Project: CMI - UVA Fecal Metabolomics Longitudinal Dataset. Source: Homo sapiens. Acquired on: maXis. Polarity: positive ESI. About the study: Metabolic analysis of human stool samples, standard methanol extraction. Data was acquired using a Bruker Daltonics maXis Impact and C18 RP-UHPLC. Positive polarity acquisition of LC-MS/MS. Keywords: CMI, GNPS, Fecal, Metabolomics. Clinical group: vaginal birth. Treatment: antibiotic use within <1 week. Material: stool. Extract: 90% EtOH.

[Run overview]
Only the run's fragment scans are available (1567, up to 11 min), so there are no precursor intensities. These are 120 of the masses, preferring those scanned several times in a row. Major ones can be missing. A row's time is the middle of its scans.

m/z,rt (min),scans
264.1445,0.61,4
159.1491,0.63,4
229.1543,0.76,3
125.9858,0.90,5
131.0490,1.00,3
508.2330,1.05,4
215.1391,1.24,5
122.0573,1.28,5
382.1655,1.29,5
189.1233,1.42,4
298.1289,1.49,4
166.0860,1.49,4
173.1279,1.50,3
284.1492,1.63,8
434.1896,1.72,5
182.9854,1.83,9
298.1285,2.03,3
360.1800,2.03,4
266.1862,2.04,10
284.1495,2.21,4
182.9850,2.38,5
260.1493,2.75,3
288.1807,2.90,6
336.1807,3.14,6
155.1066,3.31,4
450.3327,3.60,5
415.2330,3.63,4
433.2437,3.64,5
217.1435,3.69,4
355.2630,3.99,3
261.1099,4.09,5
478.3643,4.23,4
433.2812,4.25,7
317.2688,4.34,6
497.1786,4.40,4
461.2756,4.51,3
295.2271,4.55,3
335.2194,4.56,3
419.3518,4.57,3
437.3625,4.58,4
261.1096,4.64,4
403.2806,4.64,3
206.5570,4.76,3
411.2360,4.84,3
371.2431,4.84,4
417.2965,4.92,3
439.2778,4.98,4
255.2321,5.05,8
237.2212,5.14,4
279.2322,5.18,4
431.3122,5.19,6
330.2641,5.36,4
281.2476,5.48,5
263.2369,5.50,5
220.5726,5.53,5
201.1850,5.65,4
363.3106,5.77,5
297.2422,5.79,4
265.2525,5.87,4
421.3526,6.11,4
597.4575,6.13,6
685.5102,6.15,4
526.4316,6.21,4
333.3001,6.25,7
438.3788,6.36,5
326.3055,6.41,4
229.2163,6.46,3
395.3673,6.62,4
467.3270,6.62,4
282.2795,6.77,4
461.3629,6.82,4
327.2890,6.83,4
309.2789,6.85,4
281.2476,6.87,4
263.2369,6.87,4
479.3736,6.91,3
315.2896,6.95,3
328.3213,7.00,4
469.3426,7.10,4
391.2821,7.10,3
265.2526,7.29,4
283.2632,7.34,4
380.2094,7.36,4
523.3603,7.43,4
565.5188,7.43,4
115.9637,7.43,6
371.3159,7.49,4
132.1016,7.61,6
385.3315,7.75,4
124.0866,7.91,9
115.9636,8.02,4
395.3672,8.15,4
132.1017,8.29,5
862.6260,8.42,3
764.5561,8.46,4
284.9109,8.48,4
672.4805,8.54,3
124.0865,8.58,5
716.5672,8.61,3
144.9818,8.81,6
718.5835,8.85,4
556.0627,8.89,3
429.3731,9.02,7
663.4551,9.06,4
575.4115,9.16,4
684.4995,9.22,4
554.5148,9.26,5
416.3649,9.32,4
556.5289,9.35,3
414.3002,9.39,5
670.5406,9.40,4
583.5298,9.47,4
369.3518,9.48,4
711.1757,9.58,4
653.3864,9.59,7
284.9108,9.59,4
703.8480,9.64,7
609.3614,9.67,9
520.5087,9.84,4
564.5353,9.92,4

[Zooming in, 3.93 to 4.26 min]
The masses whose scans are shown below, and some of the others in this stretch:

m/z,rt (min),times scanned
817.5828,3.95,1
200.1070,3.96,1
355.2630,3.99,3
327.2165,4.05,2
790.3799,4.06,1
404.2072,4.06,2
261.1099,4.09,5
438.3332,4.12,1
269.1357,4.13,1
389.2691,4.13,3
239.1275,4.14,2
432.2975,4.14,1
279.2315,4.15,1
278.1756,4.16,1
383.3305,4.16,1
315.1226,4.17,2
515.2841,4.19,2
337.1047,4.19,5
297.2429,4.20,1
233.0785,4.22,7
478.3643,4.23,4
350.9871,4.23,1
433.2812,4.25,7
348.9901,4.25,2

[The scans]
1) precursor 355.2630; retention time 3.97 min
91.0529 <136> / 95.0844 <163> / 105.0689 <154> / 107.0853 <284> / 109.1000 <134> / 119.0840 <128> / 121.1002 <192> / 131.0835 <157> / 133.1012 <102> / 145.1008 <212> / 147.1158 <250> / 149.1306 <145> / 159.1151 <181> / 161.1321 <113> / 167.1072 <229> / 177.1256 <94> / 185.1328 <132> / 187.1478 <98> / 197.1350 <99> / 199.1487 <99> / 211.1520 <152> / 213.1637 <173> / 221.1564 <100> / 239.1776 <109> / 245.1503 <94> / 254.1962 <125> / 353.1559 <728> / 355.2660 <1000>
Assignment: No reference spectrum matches. Formula: undetermined. By mass alone: 161.1321 C12H17+, 145.1008 C11H13+, 133.1012 C10H13+, 107.0853 C8H11+.

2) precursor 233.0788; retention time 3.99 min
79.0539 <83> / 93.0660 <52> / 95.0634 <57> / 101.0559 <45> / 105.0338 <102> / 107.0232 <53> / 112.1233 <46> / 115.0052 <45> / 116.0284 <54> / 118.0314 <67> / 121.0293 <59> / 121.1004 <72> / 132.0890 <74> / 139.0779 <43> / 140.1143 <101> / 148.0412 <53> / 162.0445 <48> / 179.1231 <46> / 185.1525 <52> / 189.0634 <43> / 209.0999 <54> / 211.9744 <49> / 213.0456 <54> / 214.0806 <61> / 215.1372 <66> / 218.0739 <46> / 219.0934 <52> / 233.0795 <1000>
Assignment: Ion formula probably C11H14NaO4+. This scan alone may not settle the call.

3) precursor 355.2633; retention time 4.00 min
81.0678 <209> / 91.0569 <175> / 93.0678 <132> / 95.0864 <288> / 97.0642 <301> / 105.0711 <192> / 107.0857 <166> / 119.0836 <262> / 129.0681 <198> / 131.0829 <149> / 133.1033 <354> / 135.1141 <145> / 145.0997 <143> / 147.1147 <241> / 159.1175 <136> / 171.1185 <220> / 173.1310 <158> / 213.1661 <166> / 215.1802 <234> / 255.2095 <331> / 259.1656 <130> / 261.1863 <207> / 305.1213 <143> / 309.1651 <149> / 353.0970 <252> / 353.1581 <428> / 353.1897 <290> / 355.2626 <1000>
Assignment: Ion formula probably C24H35O2+.

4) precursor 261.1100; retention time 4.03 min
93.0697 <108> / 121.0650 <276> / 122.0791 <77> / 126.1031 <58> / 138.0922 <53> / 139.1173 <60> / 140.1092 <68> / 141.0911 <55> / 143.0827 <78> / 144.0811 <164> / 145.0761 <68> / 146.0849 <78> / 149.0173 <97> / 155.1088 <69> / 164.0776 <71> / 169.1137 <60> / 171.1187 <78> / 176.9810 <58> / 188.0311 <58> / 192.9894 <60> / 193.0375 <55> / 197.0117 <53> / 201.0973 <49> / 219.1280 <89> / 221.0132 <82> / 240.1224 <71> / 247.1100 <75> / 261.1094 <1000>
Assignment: Ion formula probably C13H18NaO4+. Another ion of the same compound would help confirm this.

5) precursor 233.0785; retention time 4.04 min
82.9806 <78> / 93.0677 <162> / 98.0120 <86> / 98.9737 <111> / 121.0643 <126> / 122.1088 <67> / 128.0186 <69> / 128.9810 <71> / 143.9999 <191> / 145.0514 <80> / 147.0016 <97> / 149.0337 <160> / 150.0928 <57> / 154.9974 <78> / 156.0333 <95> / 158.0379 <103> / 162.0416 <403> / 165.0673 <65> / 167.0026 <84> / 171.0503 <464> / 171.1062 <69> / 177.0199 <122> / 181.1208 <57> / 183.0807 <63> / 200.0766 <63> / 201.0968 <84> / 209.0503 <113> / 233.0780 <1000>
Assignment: Ion formula probably C11H14NaO4+. This scan alone may not settle the call. Some main peaks are unassigned, so the spectrum may be mixed.

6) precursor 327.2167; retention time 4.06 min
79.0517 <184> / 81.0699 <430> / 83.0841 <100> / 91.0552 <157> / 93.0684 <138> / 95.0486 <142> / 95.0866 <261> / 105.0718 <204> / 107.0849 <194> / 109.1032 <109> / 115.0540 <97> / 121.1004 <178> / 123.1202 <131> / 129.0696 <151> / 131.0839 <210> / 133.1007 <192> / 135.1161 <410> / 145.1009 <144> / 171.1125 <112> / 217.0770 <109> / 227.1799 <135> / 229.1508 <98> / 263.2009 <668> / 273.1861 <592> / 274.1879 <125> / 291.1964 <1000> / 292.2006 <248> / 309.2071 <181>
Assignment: C18H31O5+; most likely C18H30O5 as [M+H]+. No structure assigned.

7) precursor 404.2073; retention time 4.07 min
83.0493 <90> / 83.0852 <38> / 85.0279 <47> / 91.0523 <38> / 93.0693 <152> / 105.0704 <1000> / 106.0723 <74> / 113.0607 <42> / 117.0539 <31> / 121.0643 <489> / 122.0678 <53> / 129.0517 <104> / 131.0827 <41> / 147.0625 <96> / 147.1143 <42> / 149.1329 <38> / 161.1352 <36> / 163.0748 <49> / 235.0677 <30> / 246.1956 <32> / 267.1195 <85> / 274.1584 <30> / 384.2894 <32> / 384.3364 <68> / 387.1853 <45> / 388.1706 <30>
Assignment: C22H30NO6+; most likely C22H26O6 as [M+NH4]+. No structure assigned.
Candidates for C22H26O6 [M+NH4]+, with the chance of each:
Cc1ccc(C2OC3COC(c4ccc(C)cc4)OC3C(C(O)CO)O2)cc1, p=0.47
Cc1ccc(C2OCC(C(O)C(O)C3COC(c4ccc(C)cc4)O3)O2)cc1, p=0.09
Cc1ccccc1C1OC2COC(c3ccccc3C)OC2C(C(O)CO)O1, p=0.04
Cc1ccc(C2OCC(C3OC(c4ccc(C)cc4)OC3C(O)CO)O2)cc1, p=0.03
something else, p=0.37
Assigned peaks:
83.0493 C5H7O+
85.0279 C4H5O2+
93.0693 C7H9+
105.0704 C8H9+
121.0643 C8H9O+
163.0748 C10H11O2+

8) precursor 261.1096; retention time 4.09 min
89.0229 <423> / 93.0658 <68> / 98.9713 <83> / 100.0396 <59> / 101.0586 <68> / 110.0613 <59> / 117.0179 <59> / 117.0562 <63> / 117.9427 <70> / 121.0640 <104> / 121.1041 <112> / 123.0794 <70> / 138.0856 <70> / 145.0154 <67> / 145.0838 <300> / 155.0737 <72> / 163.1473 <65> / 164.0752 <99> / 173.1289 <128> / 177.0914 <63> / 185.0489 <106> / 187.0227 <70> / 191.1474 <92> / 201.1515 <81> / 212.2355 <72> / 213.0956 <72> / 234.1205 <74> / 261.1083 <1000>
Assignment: Ion formula probably C13H18NaO4+.

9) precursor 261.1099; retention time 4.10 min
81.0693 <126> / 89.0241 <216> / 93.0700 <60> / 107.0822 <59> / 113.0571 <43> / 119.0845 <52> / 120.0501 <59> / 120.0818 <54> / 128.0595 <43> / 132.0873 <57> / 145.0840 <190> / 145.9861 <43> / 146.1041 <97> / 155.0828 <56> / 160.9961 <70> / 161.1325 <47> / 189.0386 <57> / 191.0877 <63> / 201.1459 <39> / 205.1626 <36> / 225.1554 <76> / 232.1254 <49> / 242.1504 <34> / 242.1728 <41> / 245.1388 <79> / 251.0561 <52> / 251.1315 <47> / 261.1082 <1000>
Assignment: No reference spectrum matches. Formula: undetermined. By mass alone: 161.1325 C12H17+, 93.0700 C7H9+, 81.0693 C6H9+.

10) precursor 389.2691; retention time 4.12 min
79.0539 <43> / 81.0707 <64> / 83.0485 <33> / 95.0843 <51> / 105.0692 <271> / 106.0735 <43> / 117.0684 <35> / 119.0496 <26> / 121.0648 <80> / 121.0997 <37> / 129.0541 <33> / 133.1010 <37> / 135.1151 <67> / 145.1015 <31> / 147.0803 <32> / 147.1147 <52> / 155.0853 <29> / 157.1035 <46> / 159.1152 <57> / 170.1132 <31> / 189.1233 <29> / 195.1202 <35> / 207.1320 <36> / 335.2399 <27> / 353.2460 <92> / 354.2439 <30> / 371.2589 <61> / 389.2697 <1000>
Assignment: Ion formula C24H37O4+; adduct and structure open.
Candidates for C24H36O4 [M+H]+, with the chance of each:
CC1CCC2(C)C(CCC3C2CC(O)C2(C)C(C4=CC(=O)OC4)CCC32O)C1, p=0.05
3,12-Diketocholanic acid, CC(CCC(=O)O)C1CCC2C3CCC4CC(=O)CCC4(C)C3CC(=O)C12C, p=0.05
something else, p=0.90
Assigned peaks:
79.0539 C6H7+
81.0707 C6H9+
83.0485 C5H7O+
105.0692 C8H9+
119.0496 C8H7O+
121.0648 C8H9O+
129.0541 C6H9O3+
133.1010 C10H13+
145.1015 C11H13+
147.0803 C10H11O+
155.0853 C12H11+
353.2460 C24H33O2+
389.2697 C24H37O4+ precursor

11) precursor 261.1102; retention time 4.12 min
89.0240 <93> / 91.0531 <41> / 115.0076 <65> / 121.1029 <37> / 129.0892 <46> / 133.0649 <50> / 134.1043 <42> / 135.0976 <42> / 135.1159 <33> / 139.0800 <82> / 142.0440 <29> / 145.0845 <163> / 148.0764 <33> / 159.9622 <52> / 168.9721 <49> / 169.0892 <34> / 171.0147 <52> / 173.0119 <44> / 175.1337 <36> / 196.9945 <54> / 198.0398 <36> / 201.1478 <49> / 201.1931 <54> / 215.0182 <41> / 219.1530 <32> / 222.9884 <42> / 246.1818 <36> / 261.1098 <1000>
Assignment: Ion formula probably C13H18NaO4+. Another ion of the same compound would help confirm this.

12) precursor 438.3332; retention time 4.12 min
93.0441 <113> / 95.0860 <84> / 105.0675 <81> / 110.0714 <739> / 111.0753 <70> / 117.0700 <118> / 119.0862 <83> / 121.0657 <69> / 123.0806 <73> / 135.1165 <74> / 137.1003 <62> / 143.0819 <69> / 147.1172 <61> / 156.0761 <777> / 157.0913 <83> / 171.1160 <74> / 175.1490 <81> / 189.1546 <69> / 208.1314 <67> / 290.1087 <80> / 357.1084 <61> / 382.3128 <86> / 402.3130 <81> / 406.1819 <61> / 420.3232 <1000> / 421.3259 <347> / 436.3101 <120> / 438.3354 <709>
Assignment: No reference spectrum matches. Formula: undetermined. Losses from the precursor: H2O to 420.3232. By mass alone: 156.0761 C6H10N3O2+, 135.1165 C10H15+, 123.0806 C8H11O+, 117.0700 C9H9+, 110.0714 C5H8N3+, 93.0441 C5H5N2+.

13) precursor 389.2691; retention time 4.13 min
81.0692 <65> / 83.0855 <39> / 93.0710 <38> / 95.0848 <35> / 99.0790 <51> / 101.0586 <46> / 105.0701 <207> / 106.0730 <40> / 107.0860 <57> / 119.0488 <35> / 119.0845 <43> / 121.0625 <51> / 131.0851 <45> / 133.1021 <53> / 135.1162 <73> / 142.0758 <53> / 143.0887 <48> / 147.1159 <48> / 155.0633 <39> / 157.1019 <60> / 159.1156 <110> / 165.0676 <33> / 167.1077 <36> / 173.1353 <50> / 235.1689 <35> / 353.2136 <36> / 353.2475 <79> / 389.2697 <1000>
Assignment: Ion formula probably C24H37O4+.
Assigned peaks:
81.0692 C6H9+
83.0855 C6H11+
95.0848 C7H11+
101.0586 C5H9O2+
105.0701 C8H9+
107.0860 C8H11+
119.0488 C8H7O+
119.0845 C9H11+
131.0851 C10H11+
135.1162 C10H15+
147.1159 C11H15+
157.1019 C12H13+
159.1156 C12H15+
235.1689 C15H23O2+
353.2475 C24H33O2+
389.2697 C24H37O4+ precursor

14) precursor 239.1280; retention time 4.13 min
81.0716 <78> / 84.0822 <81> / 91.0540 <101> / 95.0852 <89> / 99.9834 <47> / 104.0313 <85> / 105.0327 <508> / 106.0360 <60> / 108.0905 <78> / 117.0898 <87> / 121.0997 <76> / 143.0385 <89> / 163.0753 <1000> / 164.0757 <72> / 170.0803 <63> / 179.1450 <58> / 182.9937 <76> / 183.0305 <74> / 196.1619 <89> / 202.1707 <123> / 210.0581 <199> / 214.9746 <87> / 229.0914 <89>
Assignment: C13H19O4+; most likely C13H18O4 as [M+H]+. No structure assigned. Class: Benzene and substituted derivatives.
Candidates for C13H18O4 [M+H]+, with the chance of each:
1-(2-hydroxypropoxy)propan-2-yl benzoate, CC(O)COCC(C)OC(=O)c1ccccc1, p=0.13
1-(1-hydroxypropan-2-yloxy)propan-2-yl benzoate, CC(CO)OCC(C)OC(=O)c1ccccc1, p=0.06
something else, p=0.81
Assigned peaks:
91.0540 C7H7+
95.0852 C7H11+
105.0327 C7H5O+
163.0753 C10H11O2+

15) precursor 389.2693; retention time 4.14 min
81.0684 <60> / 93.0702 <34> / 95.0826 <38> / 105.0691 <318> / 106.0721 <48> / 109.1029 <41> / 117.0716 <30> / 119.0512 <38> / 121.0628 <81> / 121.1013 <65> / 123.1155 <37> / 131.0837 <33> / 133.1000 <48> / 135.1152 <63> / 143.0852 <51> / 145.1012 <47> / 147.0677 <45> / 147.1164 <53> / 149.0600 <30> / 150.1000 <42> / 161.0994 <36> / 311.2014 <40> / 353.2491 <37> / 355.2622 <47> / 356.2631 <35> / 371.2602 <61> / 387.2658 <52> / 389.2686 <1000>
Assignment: Ion formula probably C24H37O4+.

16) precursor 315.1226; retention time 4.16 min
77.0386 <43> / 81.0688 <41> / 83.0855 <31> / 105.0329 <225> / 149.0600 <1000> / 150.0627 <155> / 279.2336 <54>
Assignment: [M+H]+ of C18H18O5; best candidate, uncertain: Diethylene glycol dibenzoate, O=C(OCCOCCOC(=O)c1ccccc1)c1ccccc1. This scan alone may not settle the call.
Candidates for C18H18O5 [M+H]+, with the chance of each:
Diethylene glycol dibenzoate, O=C(OCCOCCOC(=O)c1ccccc1)c1ccccc1, p=0.56
something else, p=0.44
Assigned peaks:
77.0386 C6H5+
81.0688 C6H9+
105.0329 C7H5O+
149.0600 C9H9O2+

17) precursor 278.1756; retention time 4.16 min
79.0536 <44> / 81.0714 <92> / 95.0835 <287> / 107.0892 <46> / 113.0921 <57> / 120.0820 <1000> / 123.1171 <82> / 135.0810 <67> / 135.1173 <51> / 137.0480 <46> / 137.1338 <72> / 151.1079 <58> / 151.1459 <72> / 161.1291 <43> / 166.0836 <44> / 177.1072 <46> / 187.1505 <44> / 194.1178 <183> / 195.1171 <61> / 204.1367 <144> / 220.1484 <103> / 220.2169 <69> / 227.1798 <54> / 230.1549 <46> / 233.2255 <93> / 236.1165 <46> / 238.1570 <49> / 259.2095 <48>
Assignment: Ion formula probably C16H24NO3+.

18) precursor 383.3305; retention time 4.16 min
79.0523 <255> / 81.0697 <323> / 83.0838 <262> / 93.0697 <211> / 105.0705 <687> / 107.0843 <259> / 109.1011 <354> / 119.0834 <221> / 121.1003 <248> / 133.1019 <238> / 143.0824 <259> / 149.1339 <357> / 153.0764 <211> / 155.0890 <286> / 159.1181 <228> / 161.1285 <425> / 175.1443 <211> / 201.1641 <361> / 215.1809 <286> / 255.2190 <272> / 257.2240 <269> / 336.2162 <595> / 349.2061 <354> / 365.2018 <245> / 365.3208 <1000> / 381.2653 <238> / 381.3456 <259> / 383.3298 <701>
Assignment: Ion formula C27H43O+; adduct and structure open.

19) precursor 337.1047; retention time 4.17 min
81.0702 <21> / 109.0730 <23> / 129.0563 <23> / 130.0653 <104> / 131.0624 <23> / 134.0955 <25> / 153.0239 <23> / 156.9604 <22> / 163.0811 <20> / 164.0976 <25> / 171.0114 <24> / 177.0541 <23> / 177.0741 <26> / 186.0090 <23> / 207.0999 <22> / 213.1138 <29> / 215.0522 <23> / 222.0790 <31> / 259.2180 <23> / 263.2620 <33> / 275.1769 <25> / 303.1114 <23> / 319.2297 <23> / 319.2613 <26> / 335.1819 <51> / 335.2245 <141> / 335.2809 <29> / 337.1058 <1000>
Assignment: Ion formula C18H18NaO5+; adduct and structure open. Another ion of the same compound would help confirm this.

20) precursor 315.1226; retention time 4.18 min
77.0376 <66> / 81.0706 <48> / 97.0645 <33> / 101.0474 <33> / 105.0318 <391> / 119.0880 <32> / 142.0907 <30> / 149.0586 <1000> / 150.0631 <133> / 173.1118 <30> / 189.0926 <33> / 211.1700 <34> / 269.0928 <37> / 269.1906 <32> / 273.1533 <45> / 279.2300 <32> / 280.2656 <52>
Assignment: [M+H]+ of C18H18O5; best candidate, uncertain: Diethylene glycol dibenzoate, O=C(OCCOCCOC(=O)c1ccccc1)c1ccccc1. This scan alone may not settle the call.
Candidates for C18H18O5 [M+H]+, with the chance of each:
Diethylene glycol dibenzoate, O=C(OCCOCCOC(=O)c1ccccc1)c1ccccc1, p=0.56
something else, p=0.44
Assigned peaks:
77.0376 C6H5+
81.0706 C6H9+
149.0586 C9H9O2+

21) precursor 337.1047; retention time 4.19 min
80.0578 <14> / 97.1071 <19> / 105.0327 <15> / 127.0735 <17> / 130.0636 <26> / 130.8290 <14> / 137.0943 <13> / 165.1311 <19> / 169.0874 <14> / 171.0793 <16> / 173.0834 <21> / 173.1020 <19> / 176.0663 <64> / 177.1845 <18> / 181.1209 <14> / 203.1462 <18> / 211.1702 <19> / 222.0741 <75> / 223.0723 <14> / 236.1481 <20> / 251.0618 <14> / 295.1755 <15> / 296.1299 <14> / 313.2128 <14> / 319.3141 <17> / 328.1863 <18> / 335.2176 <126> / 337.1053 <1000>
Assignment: Ion formula probably C18H18NaO5+. Another ion of the same compound would help confirm this.

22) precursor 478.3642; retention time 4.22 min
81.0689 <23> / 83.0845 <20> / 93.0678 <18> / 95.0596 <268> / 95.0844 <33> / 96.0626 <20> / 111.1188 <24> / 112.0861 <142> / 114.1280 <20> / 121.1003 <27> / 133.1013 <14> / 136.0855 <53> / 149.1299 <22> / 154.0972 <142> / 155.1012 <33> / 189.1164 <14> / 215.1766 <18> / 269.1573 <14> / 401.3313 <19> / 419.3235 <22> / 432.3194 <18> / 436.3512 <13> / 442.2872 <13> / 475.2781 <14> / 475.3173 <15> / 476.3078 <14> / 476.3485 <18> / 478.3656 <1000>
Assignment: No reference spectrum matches. Formula: undetermined. By mass alone: 154.0972 C7H12N3O+, 133.1013 C10H13+.

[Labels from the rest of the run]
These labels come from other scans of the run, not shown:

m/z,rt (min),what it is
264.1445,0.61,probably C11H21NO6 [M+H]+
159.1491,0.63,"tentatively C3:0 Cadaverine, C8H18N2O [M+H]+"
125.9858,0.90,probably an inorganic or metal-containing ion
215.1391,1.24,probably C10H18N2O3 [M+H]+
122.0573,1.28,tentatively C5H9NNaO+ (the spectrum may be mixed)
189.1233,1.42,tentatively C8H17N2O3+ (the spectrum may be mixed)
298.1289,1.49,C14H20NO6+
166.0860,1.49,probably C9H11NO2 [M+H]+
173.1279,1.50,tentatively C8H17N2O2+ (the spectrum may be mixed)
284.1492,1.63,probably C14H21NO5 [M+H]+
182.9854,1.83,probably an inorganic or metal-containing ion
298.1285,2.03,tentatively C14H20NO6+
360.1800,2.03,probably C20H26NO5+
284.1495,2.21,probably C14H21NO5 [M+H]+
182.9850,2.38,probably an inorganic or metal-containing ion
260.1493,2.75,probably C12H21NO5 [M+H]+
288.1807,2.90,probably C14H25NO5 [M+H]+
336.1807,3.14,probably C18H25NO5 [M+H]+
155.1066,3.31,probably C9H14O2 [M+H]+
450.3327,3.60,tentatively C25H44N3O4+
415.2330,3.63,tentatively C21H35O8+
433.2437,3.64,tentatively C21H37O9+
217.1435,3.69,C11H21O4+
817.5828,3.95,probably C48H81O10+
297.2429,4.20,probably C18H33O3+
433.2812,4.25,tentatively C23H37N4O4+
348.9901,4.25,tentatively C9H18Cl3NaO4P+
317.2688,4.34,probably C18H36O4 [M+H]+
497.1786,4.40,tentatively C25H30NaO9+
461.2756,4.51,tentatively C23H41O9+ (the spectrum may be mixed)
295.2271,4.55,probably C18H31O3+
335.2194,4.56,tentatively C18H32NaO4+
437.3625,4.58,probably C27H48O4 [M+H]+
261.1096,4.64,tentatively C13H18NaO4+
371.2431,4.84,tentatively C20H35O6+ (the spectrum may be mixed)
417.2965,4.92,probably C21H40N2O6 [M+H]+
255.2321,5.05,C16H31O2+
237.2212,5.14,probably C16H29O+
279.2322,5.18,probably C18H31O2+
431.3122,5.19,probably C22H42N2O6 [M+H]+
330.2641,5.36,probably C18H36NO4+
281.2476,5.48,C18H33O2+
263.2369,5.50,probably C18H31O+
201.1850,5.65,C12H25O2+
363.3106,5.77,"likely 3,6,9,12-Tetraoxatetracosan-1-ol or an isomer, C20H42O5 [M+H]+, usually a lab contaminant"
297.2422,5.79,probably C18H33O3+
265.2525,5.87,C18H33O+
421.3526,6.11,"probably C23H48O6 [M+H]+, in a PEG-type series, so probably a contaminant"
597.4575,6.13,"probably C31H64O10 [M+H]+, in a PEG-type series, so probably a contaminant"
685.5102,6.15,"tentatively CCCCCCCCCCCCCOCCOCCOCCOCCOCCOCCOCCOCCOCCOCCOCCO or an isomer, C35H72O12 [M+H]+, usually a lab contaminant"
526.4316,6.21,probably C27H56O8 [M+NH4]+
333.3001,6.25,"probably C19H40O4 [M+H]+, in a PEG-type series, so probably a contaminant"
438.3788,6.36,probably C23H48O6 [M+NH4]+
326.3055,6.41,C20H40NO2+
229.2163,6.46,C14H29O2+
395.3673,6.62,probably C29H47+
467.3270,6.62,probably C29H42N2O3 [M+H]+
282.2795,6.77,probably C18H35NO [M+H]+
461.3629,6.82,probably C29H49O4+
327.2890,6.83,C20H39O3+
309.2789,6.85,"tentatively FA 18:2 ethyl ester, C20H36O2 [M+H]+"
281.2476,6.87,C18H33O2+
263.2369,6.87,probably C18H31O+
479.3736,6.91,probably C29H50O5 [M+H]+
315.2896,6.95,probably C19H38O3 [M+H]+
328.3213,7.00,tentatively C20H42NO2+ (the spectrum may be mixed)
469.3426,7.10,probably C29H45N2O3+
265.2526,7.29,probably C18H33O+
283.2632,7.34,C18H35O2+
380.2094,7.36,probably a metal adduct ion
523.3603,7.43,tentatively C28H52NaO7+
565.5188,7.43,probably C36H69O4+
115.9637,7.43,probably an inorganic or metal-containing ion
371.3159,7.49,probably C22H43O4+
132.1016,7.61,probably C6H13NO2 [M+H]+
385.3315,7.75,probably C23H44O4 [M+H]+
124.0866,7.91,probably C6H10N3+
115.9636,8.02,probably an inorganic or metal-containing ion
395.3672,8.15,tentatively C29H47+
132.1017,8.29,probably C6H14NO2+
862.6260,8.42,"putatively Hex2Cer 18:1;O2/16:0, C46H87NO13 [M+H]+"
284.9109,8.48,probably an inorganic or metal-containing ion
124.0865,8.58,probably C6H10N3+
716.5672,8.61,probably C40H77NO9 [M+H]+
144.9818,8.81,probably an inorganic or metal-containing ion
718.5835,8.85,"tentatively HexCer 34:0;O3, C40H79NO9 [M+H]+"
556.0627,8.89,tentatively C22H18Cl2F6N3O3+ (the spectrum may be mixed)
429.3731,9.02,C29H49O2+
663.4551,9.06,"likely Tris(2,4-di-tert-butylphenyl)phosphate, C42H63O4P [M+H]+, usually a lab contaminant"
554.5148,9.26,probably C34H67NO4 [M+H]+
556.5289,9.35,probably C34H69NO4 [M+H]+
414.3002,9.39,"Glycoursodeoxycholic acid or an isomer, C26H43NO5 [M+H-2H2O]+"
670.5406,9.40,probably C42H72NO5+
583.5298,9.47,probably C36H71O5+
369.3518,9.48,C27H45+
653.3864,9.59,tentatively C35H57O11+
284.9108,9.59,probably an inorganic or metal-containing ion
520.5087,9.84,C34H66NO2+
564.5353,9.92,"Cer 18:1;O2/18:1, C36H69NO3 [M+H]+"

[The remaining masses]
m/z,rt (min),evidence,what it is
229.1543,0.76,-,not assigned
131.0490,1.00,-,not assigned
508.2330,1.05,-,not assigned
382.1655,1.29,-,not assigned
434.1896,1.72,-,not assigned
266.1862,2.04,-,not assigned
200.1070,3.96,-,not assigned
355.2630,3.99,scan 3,tentatively C24H35O2+
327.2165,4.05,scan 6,probably C18H30O5 [M+H]+
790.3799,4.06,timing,probably [2M+NH4]+ of the molecule that gives 404.2072 (C22H26O6)
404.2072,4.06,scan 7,probably C22H26O6 [M+NH4]+
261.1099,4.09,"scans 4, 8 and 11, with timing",probably [M+Na]+ of the molecule that gives 239.1275 (C13H18O4)
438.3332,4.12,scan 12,not assigned
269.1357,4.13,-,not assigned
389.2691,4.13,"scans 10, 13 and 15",C24H37O4+
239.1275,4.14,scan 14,probably C13H18O4 [M+H]+
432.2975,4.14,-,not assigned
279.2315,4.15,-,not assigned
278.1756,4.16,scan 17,tentatively C16H24NO3+
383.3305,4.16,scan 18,probably C27H43O+
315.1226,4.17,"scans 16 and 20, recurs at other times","tentatively Diethylene glycol dibenzoate, C18H18O5 [M+H]+, usually a lab contaminant (perhaps background, or a peak's tail)"
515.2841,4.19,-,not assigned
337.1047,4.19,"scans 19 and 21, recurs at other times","probably C18H18NaO5+ (perhaps background, or a peak's tail)"
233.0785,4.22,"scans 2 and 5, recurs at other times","tentatively C11H14NaO4+ (perhaps background, or a peak's tail)"
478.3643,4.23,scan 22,not assigned
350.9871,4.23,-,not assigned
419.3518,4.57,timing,probably [M+H-H2O]+ of the molecule that gives 437.3625 (C27H48O4)
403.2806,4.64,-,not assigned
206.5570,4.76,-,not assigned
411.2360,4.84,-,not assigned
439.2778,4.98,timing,probably [M+Na]+ of the molecule that gives 417.2965 (C21H40N2O6)
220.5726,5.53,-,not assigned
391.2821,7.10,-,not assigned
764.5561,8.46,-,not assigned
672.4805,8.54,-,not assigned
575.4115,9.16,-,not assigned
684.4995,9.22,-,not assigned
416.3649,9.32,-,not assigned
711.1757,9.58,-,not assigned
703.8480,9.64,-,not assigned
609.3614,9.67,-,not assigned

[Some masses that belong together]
- At 4.06 min, 2 masses probably come from one molecule, C22H26O6: 404.2072 [M+NH4]+ and 790.3799 [2M+NH4]+.
- At 4.14 min, 2 masses probably come from one molecule, C13H18O4: 239.1275 [M+H]+ and 261.1099 [M+Na]+.
- At 4.58 min, 2 masses probably come from one molecule, C27H48O4: 437.3625 [M+H]+ and 419.3518 [M+H-H2O]+.
- At 4.92 min, 2 masses probably come from one molecule, C21H40N2O6: 417.2965 [M+H]+ and 439.2778 [M+Na]+.